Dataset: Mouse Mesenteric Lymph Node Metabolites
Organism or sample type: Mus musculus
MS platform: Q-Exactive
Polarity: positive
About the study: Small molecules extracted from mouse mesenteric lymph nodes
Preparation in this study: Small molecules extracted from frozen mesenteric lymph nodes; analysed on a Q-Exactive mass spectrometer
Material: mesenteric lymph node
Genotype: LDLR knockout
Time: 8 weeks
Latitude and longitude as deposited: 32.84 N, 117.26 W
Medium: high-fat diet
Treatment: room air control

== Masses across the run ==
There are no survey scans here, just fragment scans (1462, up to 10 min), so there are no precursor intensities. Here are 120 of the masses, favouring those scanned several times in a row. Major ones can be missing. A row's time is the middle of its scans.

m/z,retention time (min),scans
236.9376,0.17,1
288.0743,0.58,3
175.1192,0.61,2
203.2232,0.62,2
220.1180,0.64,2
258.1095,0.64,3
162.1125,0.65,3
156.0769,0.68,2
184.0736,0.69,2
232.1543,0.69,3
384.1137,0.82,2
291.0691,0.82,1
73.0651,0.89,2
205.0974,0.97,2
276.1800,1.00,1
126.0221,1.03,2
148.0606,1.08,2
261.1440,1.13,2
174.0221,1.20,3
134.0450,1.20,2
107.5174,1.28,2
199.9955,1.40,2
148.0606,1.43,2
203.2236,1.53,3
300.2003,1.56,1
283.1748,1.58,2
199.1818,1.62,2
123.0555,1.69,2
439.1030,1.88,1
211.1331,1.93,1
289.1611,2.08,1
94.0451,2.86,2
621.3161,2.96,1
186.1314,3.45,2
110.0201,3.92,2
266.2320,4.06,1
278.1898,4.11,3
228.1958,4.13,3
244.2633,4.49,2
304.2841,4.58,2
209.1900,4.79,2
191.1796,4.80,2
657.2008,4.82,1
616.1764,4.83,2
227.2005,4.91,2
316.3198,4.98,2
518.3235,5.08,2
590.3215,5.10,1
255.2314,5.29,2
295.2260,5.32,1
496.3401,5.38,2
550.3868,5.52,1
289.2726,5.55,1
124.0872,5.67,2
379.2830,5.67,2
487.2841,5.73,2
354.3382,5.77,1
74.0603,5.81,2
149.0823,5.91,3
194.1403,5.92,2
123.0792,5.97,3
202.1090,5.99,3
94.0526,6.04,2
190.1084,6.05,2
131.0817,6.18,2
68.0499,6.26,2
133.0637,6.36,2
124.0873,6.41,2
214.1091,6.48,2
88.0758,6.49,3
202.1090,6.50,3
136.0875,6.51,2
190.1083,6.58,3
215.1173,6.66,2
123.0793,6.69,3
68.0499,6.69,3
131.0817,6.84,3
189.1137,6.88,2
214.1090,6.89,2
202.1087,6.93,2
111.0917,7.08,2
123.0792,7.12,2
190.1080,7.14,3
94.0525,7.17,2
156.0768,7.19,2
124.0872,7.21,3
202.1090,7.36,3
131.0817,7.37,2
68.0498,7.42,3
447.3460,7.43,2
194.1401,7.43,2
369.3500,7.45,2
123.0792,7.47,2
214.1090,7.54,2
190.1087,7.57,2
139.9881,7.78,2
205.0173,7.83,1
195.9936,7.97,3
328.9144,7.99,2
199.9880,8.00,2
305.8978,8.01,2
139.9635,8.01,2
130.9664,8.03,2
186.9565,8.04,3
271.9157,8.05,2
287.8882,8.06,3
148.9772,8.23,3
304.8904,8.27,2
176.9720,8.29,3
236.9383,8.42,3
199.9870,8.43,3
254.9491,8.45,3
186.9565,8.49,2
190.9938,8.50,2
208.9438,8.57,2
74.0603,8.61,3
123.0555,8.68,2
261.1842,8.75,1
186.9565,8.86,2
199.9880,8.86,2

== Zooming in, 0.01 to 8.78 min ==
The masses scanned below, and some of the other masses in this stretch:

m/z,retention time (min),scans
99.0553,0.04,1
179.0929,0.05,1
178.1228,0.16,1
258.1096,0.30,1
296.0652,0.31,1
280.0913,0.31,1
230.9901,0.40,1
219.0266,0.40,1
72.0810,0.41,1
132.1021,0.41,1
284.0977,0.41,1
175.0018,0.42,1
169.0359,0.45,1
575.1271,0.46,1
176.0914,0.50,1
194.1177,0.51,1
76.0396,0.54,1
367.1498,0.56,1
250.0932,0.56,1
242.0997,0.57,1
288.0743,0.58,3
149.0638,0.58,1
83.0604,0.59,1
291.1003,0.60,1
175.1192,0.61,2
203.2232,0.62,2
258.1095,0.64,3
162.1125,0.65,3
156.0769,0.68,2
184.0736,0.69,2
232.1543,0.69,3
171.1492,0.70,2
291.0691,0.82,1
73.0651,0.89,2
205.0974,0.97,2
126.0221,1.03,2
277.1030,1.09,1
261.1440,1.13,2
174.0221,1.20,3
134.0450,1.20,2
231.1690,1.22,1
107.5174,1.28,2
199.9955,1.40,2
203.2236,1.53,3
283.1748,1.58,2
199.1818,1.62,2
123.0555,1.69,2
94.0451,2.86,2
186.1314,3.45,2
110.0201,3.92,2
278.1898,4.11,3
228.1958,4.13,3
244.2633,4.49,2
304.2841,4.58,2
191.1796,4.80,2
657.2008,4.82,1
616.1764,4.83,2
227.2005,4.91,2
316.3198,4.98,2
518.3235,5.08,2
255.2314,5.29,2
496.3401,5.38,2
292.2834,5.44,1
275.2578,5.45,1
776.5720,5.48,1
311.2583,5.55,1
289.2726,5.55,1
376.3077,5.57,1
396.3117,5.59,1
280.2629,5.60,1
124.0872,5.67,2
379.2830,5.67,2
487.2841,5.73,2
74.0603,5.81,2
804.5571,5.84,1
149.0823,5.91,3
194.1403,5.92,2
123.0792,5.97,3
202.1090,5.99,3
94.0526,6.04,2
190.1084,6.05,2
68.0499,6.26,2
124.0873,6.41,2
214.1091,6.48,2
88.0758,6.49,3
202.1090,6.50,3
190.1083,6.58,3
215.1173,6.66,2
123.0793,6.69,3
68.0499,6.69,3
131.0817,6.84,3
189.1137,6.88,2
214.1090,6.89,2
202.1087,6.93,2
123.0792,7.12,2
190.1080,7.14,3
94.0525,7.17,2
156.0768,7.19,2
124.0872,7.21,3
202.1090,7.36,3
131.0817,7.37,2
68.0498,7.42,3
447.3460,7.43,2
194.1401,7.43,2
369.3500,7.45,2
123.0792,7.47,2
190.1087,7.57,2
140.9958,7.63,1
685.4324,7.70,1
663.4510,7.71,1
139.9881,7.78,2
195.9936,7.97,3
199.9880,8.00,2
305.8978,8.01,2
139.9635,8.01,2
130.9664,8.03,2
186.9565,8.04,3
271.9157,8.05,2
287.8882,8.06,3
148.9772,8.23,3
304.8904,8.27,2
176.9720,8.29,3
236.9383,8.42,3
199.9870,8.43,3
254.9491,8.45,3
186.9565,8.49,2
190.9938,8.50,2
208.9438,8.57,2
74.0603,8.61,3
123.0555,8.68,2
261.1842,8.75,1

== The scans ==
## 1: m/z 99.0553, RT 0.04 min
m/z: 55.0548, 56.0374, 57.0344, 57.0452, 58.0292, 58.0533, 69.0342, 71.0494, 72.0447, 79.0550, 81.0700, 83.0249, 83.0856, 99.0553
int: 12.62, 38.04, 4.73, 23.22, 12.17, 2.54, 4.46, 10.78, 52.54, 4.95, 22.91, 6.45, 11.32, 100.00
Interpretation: Composition C4H7N2O+; not identified further. (p = 0.99).
Ranked candidates for C4H7N2O [M]+: 4,5-dimethyl-1,2,4-oxadiazol-4-ium, Cc1onc[n+]1C (12%); 3,5-dimethyloxadiazol-3-ium, Cc1c[n+](C)no1 (10%); 3,5-dimethyl-1,3,4-oxadiazol-3-ium, Cc1n[n+](C)co1 (6%); 2,3-dimethyl-1,3,4-oxadiazol-3-ium, Cc1ocn[n+]1C (5%); Cc1nc[n+](C)o1 (in silico) (3%); none of these (64%)

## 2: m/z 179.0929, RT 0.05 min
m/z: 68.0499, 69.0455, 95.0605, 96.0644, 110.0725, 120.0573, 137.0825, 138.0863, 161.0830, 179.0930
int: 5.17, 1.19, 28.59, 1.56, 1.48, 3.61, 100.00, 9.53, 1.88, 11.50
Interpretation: Composition C8H11N4O+; not identified further. (p = 1.00)

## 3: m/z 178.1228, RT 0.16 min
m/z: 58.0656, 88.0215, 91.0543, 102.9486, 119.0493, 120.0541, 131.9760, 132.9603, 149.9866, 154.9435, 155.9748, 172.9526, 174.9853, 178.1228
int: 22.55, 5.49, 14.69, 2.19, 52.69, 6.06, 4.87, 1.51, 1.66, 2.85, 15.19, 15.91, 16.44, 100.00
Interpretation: Composition C11H16NO+; not identified further. (p = 0.99). Class: Benzene and substituted derivatives.
Ranked candidates for C11H16NO [M]+: (2-formylphenyl)methyl-trimethylazanium, C[N+](C)(C)Cc1ccccc1C=O (28%); (3-formylphenyl)methyl-trimethylazanium, C[N+](C)(C)Cc1cccc(C=O)c1 (22%); trimethyl(phenacyl)azanium, C[N+](C)(C)CC(=O)c1ccccc1 (10%); none of these (40%)

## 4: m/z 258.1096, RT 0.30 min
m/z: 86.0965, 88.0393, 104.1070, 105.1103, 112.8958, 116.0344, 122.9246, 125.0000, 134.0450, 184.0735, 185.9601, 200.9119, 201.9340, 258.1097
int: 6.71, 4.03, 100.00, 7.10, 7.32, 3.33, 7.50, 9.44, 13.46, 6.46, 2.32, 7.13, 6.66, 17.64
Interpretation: Formula C8H21NO6P, ion [M]+. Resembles Glycero-3-phosphocholine (C[N+](C)(C)CCOP(=O)(O)OCC(O)CO) but not peak for peak; possibly an isomer. Class: Lipids and lipid-like molecules > Glycerophospholipids.

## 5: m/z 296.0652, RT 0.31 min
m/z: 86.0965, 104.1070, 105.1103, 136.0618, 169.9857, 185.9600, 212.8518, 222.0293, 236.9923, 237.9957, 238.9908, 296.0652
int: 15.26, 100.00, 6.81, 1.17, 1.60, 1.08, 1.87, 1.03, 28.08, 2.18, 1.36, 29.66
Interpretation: Glycero-3-phosphocholine, C[N+](C)(C)CCOP(=O)([O-])OCC(O)CO; C8H20NO6P, [M+K]+. No standard was run. (p = 0.95). Class: Glycerophospholipids.
Ranked candidates for C8H20NO6P [M+K]+: Glycero-3-phosphocholine, C[N+](C)(C)CCOP(=O)([O-])OCC(O)CO (95%); none of these (5%)

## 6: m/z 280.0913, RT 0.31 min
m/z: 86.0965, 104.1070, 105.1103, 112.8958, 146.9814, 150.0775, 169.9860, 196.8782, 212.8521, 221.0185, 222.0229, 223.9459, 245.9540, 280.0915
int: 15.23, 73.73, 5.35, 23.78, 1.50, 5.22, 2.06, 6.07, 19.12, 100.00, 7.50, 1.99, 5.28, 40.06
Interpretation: Elutes with scan 5, and the two masses fit one molecule, C8H20NO6P, as [M+K]+ there and [M+Na]+ here. Glycero-3-phosphocholine, C[N+](C)(C)CCOP(=O)([O-])OCC(O)CO; C8H20NO6P, [M+Na]+. No standard was run. (p = 0.92). Class: Glycerophospholipids.
Ranked candidates for C8H20NO6P [M+Na]+: Glycero-3-phosphocholine, C[N+](C)(C)CCOP(=O)([O-])OCC(O)CO (92%); none of these (8%)

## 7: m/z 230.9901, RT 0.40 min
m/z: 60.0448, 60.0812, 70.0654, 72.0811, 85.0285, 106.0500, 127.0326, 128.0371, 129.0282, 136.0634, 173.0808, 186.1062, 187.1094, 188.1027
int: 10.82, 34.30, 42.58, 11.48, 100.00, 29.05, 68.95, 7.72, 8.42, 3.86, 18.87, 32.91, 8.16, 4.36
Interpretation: Formula: undetermined. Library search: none.

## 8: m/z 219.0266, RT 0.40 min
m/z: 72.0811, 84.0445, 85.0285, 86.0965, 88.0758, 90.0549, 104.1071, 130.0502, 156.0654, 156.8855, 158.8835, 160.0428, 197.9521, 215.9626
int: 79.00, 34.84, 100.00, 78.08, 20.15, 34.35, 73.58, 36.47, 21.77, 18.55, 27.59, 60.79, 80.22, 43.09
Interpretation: Low-mass fragments fit 130.0502 C5H8NO3+, 90.0549 C3H8NO2+, 85.0285 C4H5O2+, 84.0445 C4H6NO+. Often a marker: 84.0445 (glutamate or glutamine fragment); isomers are possible. Formula: undetermined. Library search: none.

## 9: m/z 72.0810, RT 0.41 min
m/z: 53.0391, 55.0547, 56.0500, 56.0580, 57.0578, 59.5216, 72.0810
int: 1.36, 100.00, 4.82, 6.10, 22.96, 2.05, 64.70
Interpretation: Neutral losses: NH3 to 55.0547. Composition C4H10N+; not identified further. (p = 1.00)

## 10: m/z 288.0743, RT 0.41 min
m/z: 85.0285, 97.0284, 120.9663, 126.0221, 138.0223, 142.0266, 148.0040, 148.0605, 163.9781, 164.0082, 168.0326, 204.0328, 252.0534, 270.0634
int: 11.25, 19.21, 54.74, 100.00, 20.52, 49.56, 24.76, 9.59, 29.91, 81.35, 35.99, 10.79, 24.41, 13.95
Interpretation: Neutral losses: H2O to 270.0634, 2 H2O to 252.0534, C6H10O5 to 126.0221. C8H18NO8S+; most likely C8H17NO8S as [M+H]+. No structure assigned. This scan alone may not settle the call. (p = 0.90).
Ranked candidates for C8H17NO8S [M+H]+: O=C(CNCCS(=O)(=O)O)C(O)C(O)C(O)CO (19%); O=CC(NCCS(=O)(=O)O)C(O)C(O)C(O)CO (in silico) (10%); none of these (71%)

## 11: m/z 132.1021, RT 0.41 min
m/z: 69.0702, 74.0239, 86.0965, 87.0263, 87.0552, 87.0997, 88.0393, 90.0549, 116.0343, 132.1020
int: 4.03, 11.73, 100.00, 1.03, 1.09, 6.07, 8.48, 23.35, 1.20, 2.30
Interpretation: Neutral losses: C3H6 to 90.0549, CH2O2 to 86.0965. [M+H]+ of C6H13NO2; a weak lead is Leucine, CC(C)CC(N)C(=O)O or something close to it. (p = 0.64) Class: Carboxylic acids and derivatives.

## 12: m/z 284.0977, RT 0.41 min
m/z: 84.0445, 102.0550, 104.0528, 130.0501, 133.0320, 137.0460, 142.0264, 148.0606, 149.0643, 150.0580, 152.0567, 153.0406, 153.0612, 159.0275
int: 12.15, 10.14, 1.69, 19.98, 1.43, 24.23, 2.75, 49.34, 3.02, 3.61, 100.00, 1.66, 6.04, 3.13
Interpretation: Neutral losses: C5H8O4 to 152.0567. Tentatively Guanosine, Nc1nc2c(ncn2C2OC(CO)C(O)C2O)c(=O)[nH]1 (C10H13N5O5, [M+H]+). (p = 0.70).
Ranked candidates for C10H13N5O5 [M+H]+: Guanosine, Nc1nc2c(ncn2C2OC(CO)C(O)C2O)c(=O)[nH]1 (70%); none of these (30%)

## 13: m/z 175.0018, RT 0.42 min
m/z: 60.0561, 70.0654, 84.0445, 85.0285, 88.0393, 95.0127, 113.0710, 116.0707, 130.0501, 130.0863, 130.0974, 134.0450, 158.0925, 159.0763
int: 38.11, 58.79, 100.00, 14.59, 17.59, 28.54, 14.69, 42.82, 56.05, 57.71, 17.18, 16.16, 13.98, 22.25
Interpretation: Low-mass fragments fit 95.0127 C5H3O2+. Formula: undetermined. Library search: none.

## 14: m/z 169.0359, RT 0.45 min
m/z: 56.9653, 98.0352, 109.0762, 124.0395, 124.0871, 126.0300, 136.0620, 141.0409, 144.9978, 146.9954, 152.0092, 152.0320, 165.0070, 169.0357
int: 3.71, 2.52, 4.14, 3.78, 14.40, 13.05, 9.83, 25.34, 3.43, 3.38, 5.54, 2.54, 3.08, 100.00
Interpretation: Neutral losses: NH3 to 152.0092, CO to 141.0409, HNCO to 126.0300. [M+H]+ of C5H4N4O3, probably Uric acid, O=c1[nH]c(=O)c2[nH]c(O)nc2[nH]1. (p = 0.81).
Ranked candidates for C5H4N4O3 [M+H]+: Uric acid, O=c1[nH]c(=O)c2[nH]c(O)nc2[nH]1 (81%); none of these (19%)

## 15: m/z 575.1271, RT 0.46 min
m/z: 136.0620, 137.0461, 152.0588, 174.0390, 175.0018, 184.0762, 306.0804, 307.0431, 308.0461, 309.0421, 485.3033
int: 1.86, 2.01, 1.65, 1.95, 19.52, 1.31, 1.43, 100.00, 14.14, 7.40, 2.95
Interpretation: Formula: undetermined. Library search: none.

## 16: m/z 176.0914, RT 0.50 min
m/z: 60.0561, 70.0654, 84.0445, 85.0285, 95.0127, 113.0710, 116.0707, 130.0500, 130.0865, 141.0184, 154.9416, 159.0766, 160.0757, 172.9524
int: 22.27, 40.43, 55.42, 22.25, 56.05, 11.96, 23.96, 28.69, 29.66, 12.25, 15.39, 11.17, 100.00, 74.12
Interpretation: Neutral losses: CH2O2 to 130.0865, C2H6O to 130.0500, C2H4O2 to 116.0707, C3H9NO2 to 85.0285. C7H14NO4+; most likely C7H13NO4 as [M+H]+. No structure assigned. (p = 0.92).
Ranked candidates for C7H13NO4 [M+H]+: Poly(gamma-ethyl L-glutamate), CCOC(=O)CCC(N)C(=O)O (29%); none of these (71%)

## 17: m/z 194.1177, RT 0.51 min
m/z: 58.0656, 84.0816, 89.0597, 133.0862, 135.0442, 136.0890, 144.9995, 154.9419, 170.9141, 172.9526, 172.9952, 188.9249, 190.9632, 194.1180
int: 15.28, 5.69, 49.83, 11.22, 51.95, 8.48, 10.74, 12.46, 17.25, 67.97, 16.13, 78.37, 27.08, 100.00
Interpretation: Neutral losses: C3H9N to 135.0442. Composition C11H16NO2+; not identified further. This scan alone may not settle the call.

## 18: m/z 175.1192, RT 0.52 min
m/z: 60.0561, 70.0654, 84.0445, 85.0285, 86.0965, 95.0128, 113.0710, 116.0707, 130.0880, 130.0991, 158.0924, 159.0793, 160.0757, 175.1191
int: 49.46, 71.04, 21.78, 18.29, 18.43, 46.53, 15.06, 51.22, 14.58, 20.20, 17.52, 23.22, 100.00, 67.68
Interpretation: Neutral losses: NH3 to 158.0924. Composition C6H15N4O2+; not identified further. (p = 0.95) Class: Carboxylic acids and derivatives. This scan alone may not settle the call.

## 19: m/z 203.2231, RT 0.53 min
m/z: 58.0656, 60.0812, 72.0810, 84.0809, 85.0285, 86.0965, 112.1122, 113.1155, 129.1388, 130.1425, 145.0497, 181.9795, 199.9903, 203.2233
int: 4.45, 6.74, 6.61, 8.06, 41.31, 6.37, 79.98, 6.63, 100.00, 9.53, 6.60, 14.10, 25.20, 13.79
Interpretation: [M+H]+ of C10H26N4, probably Spermine, NCCCNCCCCNCCCN. Some main peaks are unassigned, so the spectrum may be mixed.

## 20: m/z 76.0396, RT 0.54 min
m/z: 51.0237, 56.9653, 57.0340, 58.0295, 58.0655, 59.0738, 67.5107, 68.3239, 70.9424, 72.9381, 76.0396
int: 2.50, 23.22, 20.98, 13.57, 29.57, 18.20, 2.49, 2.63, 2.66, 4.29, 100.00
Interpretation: Neutral losses: H2O to 58.0295. Composition C2H6NO2+; not identified further.

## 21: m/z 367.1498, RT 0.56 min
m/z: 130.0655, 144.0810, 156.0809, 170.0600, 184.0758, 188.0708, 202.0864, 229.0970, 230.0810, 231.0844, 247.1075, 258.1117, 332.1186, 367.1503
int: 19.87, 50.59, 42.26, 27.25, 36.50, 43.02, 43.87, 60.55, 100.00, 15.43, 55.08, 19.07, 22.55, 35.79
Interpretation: Low-mass fragments fit 156.0809 C11H10N+, 144.0810 C10H10N+, 130.0655 C9H8N+. Often a marker: 130.0655 (indole methylene); isomers are possible. Formula: undetermined. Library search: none.

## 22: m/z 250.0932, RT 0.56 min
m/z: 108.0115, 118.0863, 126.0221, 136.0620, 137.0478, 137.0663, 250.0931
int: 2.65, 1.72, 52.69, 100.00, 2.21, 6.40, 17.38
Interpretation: Composition C10H12N5O3+; not identified further. This scan alone may not settle the call. (p = 0.93)

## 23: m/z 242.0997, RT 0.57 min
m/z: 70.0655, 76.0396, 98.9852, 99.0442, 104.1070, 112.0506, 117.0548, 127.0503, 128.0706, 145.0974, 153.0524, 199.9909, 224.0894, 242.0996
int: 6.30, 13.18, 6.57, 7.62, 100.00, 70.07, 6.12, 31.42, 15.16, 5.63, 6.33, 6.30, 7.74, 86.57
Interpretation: [M+Na]+ of C9H17NO5, probably pantothenic acid, CC(C)(CO)C(O)C(=O)NCCC(=O)O. (p = 0.84).
Ranked candidates for C9H17NO5 [M+Na]+: pantothenic acid, CC(C)(CO)C(O)C(=O)NCCC(=O)O (84%); none of these (16%)

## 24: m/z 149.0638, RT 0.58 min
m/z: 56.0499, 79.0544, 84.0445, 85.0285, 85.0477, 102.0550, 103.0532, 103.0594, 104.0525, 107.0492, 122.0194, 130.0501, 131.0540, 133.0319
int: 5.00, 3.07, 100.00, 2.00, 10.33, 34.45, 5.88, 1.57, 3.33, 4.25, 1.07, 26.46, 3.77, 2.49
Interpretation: [M+H]+ of C5H9NO4, probably glutamic acid, NC(CCC(=O)O)C(=O)O. (p = 0.87) Class: Carboxylic acids and derivatives. The selected precursor is its M+1 isotope peak.

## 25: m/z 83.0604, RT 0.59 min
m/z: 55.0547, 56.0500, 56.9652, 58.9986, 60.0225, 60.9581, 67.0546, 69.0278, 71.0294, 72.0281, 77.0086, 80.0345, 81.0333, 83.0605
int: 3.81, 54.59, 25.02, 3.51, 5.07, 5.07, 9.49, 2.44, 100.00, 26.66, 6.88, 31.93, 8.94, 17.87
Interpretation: Neutral losses: HCN to 56.0500. Composition C4H7N2+; not identified further. May be an in-source fragment. Some main peaks are unassigned, so the spectrum may be mixed.

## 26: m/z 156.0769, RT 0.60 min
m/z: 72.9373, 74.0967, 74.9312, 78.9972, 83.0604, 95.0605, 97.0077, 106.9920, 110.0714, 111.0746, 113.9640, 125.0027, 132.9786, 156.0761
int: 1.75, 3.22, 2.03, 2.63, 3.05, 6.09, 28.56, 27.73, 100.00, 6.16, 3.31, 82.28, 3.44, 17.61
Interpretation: Neutral losses: CH2O2 to 110.0714. histidine, NC(Cc1c[nH]cn1)C(=O)O; C6H9N3O2, [M+H]+. No standard was run. Some main peaks are unassigned, so the spectrum may be mixed.

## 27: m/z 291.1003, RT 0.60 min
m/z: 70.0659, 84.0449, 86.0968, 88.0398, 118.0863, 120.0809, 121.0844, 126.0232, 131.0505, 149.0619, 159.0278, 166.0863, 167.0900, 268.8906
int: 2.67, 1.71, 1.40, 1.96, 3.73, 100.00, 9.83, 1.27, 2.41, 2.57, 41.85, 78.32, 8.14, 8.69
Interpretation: Low-mass fragments fit 120.0809 C8H10N+. Often a marker: 120.0809 (phenylalanine immonium); isomers are possible. Tentative formulas, best first: C11H19N2O5S+ 0.22. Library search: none.

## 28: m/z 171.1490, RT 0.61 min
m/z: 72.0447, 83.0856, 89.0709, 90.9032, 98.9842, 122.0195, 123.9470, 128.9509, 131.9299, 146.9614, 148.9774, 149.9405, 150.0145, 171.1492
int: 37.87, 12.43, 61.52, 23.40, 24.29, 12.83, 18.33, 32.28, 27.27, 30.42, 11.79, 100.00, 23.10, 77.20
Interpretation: Tentative composition C9H19N2O+. Some main peaks are unassigned, so the spectrum may be mixed.

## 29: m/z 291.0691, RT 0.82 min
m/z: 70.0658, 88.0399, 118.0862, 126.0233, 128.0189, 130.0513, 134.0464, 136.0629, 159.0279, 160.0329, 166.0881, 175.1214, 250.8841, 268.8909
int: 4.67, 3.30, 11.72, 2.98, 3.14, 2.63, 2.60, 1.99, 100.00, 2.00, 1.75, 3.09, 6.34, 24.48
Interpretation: Neutral losses: C5H8O4 to 159.0279. Tentatively Inosine, O=c1nc[nH]c2c1ncn2C1OC(CO)C(O)C1O (C10H12N4O5, [M+Na]+). (p = 0.69). Class: Purine nucleosides.
Ranked candidates for C10H12N4O5 [M+Na]+: Inosine, O=c1nc[nH]c2c1ncn2C1OC(CO)C(O)C1O (69%); Allopurinol riboside, OCC1OC(n2ncc3c(O)ncnc32)C(O)C1O (4%); none of these (27%)

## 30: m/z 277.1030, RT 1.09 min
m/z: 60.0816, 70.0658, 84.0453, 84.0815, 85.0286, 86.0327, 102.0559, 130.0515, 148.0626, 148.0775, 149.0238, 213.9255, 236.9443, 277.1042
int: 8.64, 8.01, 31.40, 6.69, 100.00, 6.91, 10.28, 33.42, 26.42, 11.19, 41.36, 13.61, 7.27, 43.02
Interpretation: [M+H]+ of C10H16N2O7, probably .gamma.-Glutamyl-L-glutamic Acid, NC(CCC(=O)NC(CCC(=O)O)C(=O)O)C(=O)O. (p = 0.82). Class: Carboxylic acids and derivatives.
Ranked candidates for C10H16N2O7 [M+H]+: .gamma.-Glutamyl-L-glutamic Acid, NC(CCC(=O)NC(CCC(=O)O)C(=O)O)C(=O)O (82%); Glu-glu, NC(CCC(=O)O)C(=O)NC(CCC(=O)O)C(=O)O (11%); none of these (7%)

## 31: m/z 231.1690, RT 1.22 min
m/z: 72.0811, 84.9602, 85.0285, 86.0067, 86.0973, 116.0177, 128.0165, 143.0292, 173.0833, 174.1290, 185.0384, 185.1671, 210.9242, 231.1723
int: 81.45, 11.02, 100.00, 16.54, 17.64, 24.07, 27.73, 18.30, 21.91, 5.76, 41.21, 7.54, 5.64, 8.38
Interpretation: Tentative composition C11H23N2O3+. This scan alone may not settle the call. (p = 0.83).
Ranked candidates for C11H22N2O3 [M+H]+: Valylleucine, CC(C)CC(NC(=O)C(N)C(C)C)C(=O)O (6%); ValylIsoleucine, CCC(C)C(NC(=O)C(N)C(C)C)C(=O)O (5%); none of these (89%)

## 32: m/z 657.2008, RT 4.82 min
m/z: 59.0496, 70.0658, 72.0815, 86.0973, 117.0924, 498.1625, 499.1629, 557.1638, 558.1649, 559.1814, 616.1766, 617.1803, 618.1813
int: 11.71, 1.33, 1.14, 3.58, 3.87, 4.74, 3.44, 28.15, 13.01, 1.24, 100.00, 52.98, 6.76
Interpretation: Low-mass fragments fit 59.0496 C3H7O+. Formula: undetermined. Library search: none.

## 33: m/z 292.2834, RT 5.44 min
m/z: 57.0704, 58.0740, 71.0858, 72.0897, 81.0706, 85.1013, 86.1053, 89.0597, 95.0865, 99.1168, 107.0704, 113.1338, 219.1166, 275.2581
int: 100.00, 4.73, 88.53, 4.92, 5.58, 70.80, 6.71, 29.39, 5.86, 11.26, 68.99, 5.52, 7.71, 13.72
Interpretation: Neutral losses: NH3 to 275.2581. Likely 2-(2-dodecoxyethoxy)ethanol, CCCCCCCCCCCCOCCOCCO or a close isomer (C16H34O3, [M+NH4]+). (p = 0.74) Class: Organooxygen compounds.

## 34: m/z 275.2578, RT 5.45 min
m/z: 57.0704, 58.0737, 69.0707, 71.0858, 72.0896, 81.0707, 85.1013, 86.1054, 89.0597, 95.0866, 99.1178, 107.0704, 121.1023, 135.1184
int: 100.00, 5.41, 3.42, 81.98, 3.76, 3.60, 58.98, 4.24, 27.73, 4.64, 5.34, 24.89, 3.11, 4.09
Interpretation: Comes out with scan 33, and the two masses fit one molecule, C16H34O3, as [M+NH4]+ there and [M+H]+ here. The ion is then C16H35O3+.

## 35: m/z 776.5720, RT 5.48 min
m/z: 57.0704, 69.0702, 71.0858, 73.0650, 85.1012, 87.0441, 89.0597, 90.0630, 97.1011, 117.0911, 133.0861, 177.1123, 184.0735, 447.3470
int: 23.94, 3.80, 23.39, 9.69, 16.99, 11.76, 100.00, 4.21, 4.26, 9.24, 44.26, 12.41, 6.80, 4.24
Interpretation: C38H82NO14+; most likely C38H78O14 as [M+NH4]+. No structure assigned. (p = 0.92). Class: Organooxygen compounds.
Ranked candidates for C38H78O14 [M+NH4]+: CCCCCCCCCCCCOCCOCCOCCOCCOCCOCCOCCOCCOCCOCCOCCOCCOCCO (47%); none of these (53%)

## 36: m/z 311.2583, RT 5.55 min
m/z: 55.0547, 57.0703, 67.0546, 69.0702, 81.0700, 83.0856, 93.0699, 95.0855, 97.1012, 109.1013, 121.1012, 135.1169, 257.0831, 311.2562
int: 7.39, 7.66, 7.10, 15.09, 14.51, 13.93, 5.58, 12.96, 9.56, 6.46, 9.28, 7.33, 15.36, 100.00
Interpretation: Composition C19H35O3+; not identified further. (p = 1.00) Class: Glycerolipids.

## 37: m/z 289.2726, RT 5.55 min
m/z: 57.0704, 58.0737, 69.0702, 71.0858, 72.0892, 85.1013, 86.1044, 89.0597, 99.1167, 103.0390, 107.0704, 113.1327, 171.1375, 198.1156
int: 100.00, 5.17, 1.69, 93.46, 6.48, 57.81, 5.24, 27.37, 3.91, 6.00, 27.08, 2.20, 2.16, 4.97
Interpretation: C17H37O3+; most likely C17H36O3 as [M+H]+. No structure assigned. This scan alone may not settle the call. (p = 0.82).
Ranked candidates for C17H36O3 [M+H]+: 2-(2-tridecoxyethoxy)ethanol, CCCCCCCCCCCCCOCCOCCO (22%); none of these (78%)

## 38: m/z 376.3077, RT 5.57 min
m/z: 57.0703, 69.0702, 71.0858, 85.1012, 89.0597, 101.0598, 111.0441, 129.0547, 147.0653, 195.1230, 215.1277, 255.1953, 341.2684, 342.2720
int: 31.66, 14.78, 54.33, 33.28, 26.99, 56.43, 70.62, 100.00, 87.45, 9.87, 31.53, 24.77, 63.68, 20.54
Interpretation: C20H42NO5+; most likely C20H38O5 as [M+NH4]+. No structure assigned. (p = 0.99) Class: Fatty Acyls.

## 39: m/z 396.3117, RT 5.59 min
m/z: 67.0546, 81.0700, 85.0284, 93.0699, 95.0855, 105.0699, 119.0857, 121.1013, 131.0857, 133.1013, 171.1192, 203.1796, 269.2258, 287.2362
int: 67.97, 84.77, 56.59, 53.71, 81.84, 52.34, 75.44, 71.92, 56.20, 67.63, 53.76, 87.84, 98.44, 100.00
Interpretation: Lipid MG 20:4 (C23H38O4, [M+NH4]+); chains and positions are not fixed. (p = 0.93)

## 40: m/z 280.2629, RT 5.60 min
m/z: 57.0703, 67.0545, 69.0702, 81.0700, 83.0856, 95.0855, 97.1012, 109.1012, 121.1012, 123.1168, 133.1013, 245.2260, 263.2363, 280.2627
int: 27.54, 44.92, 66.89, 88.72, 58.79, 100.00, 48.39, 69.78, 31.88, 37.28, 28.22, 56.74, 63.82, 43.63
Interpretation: Composition C18H34NO+; not identified further. (p = 1.00) Class: Fatty Acyls.

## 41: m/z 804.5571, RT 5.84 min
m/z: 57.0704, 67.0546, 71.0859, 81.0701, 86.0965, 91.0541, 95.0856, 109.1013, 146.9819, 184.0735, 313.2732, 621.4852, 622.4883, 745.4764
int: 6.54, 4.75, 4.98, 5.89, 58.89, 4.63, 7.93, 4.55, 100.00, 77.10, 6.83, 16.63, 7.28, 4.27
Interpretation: C44H80NNaO8P+; most likely C44H80NO8P as [M+Na]+. No structure assigned. (p = 0.76) Class: Glycerophospholipids.

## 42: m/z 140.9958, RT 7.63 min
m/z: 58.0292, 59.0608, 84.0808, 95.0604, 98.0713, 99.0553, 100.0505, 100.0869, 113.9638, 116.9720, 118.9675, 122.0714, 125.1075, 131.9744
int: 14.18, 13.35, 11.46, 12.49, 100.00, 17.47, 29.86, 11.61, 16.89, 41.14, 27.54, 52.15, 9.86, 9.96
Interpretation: Formula: undetermined. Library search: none.

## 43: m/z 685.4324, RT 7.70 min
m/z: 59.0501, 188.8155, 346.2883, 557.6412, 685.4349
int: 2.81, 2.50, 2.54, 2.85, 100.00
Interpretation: Composition C42H63NaO4P+; not identified further. Another ion of the same compound would help confirm this.

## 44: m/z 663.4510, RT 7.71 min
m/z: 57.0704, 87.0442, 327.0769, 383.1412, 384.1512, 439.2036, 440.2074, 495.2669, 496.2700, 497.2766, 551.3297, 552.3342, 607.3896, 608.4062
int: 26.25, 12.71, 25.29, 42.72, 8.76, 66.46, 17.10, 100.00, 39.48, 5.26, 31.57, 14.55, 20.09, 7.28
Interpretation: Level 3: C42H63O4P | [M+H]+ | Tris(2,4-di-tert-butylphenyl)phosphate or isomer | CC(C)(C)c1ccc(OP(=O)(Oc2ccc(C(C)(C)C)cc2C(C)(C)C)Oc2ccc(C(C)(C)C)cc2C(C)(C)C)c(C(C)(C)C)c1. Belongs to Organic acids and derivatives / Organic phosphoric acids and derivatives.

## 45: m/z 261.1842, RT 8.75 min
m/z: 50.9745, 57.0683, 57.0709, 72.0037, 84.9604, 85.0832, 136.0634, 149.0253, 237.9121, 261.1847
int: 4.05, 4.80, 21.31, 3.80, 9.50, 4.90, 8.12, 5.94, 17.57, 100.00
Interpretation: Tentative composition C17H25O2+.

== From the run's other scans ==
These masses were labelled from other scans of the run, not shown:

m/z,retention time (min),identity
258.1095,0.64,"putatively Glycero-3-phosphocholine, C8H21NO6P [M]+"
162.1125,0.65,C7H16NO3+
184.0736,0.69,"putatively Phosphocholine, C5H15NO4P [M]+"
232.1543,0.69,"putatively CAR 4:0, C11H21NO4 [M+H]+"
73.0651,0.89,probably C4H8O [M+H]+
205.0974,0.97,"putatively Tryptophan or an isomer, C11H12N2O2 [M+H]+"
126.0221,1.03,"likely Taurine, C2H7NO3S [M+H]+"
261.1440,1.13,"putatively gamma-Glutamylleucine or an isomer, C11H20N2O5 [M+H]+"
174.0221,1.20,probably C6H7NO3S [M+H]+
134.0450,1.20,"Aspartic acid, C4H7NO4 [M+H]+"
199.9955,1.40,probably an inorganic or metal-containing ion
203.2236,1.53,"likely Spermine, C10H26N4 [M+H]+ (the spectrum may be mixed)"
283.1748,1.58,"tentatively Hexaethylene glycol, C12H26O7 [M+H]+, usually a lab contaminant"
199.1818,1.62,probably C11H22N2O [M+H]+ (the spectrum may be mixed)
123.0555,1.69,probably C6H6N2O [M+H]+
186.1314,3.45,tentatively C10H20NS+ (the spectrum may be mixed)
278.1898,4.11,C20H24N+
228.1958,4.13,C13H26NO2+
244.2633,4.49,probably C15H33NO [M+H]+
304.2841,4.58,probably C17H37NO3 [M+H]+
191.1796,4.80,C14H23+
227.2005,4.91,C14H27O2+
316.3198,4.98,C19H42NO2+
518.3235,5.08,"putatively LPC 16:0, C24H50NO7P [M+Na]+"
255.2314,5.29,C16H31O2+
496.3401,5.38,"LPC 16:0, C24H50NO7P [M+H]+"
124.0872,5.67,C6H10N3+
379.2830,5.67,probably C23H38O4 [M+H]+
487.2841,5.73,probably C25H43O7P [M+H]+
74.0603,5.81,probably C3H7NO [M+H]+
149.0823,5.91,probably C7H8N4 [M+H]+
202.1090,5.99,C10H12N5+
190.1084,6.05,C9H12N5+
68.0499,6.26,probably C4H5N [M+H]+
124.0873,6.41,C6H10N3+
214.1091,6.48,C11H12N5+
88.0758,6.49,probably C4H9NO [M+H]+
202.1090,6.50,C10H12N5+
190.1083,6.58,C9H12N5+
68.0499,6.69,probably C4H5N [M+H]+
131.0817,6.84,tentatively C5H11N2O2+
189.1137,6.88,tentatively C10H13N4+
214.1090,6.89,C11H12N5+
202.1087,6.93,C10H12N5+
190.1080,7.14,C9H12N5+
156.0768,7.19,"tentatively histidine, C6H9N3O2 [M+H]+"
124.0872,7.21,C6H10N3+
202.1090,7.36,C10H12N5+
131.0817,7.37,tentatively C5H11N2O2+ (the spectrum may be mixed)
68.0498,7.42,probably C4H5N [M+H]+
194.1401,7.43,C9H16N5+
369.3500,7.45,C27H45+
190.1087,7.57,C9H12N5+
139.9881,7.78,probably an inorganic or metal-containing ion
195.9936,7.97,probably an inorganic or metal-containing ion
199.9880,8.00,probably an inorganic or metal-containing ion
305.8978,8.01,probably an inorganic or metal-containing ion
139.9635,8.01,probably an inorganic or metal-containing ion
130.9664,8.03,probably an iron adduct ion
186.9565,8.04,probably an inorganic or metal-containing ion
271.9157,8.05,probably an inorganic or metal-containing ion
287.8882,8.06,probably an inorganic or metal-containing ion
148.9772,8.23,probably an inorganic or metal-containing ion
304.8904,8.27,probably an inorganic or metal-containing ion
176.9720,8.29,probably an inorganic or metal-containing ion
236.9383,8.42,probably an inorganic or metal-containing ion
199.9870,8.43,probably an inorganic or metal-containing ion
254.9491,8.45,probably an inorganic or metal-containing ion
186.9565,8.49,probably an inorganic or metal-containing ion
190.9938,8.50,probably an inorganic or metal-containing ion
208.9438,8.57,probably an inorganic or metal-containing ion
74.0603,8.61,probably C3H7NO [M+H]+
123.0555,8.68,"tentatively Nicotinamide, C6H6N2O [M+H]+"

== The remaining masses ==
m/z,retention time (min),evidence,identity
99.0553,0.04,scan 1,C4H7N2O+
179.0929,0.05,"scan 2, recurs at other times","C8H11N4O+ (perhaps background, or a peak's tail)"
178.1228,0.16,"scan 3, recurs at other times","C11H16NO+ (perhaps background, or a peak's tail)"
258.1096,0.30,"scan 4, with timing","tentatively Glycero-3-phosphocholine or an isomer, C8H21NO6P [M]+, though it may just be [M+H]+ of the molecule that gives 280.0913 (Glycero-3-phosphocholine)"
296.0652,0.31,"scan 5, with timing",probably [M+K]+ of the molecule that gives 280.0913 (Glycero-3-phosphocholine)
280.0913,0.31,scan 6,"Glycero-3-phosphocholine, C8H20NO6P [M+Na]+"
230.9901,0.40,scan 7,unlabelled
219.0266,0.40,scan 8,unlabelled
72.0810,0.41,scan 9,C4H10N+
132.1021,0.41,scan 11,"tentatively Leucine or an isomer, C6H13NO2 [M+H]+"
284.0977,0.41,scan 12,"tentatively Guanosine, C10H13N5O5 [M+H]+"
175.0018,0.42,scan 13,unlabelled
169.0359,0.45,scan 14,"likely Uric acid, C5H4N4O3 [M+H]+"
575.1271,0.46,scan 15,unlabelled
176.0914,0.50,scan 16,probably C7H13NO4 [M+H]+
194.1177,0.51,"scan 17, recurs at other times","probably C11H16NO2+ (perhaps background, or a peak's tail)"
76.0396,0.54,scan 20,probably C2H6NO2+
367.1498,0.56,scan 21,unlabelled
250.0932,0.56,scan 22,probably C10H12N5O3+
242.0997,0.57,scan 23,"likely pantothenic acid, C9H17NO5 [M+Na]+"
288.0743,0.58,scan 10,probably C8H17NO8S [M+H]+
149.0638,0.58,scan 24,perhaps an isotope peak of C5H10NO4+
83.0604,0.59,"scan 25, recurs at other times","probably C4H7N2+ (the spectrum may be mixed) (perhaps background, or a peak's tail)"
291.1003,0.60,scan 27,unlabelled
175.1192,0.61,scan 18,probably C6H15N4O2+
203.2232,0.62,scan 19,"likely Spermine, C10H26N4 [M+H]+ (the spectrum may be mixed)"
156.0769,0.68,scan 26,"likely histidine, C6H9N3O2 [M+H]+ (the spectrum may be mixed)"
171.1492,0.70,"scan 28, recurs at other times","tentatively C9H19N2O+ (the spectrum may be mixed) (perhaps background, or a peak's tail)"
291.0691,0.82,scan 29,"tentatively Inosine, C10H12N4O5 [M+Na]+"
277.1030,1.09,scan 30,"likely .gamma.-Glutamyl-L-glutamic Acid, C10H16N2O7 [M+H]+"
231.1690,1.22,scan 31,tentatively C11H23N2O3+
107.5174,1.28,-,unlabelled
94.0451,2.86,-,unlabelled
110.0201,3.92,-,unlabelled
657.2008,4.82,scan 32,unlabelled
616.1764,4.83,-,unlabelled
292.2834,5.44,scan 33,"likely 2-(2-dodecoxyethoxy)ethanol or an isomer, C16H34O3 [M+NH4]+, usually a lab contaminant"
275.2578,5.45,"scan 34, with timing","probably [M+H]+ of the molecule that gives 292.2834 (likely 2-(2-dodecoxyethoxy)ethanol or an isomer), usually a lab contaminant"
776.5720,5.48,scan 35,probably C38H78O14 [M+NH4]+
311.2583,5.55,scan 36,C19H35O3+
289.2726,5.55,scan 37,probably C17H36O3 [M+H]+
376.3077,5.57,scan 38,probably C20H38O5 [M+NH4]+
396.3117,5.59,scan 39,"MG 20:4, C23H38O4 [M+NH4]+"
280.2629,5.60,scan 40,C18H34NO+
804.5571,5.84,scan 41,probably C44H80NO8P [M+Na]+
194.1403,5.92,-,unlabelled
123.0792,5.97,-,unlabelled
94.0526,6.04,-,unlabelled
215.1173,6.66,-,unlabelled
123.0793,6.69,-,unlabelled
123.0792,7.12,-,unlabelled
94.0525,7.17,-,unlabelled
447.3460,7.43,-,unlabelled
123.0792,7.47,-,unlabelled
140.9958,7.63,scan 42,unlabelled
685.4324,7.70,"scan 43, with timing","probably [M+Na]+ of the molecule that gives 663.4510 (tentatively Tris(2,4-di-tert-butylphenyl)phosphate or an isomer), usually a lab contaminant"
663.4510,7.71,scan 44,"tentatively Tris(2,4-di-tert-butylphenyl)phosphate or an isomer, C42H63O4P [M+H]+, usually a lab contaminant"
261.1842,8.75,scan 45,tentatively C17H25O2+

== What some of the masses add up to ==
- At 0.31 min, 2 masses probably come from one molecule, Glycero-3-phosphocholine (C8H20NO6P): 280.0913 [M+Na]+ and 296.0652 [M+K]+.
- At 5.44 min, 2 masses probably come from one molecule, likely 2-(2-dodecoxyethoxy)ethanol or an isomer (C16H34O3), usually a lab contaminant: 292.2834 [M+NH4]+ and 275.2578 [M+H]+.
- At 7.71 min, 2 masses probably come from one molecule, tentatively Tris(2,4-di-tert-butylphenyl)phosphate or an isomer (C42H63O4P), usually a lab contaminant: 663.4510 [M+H]+ and 685.4324 [M+Na]+.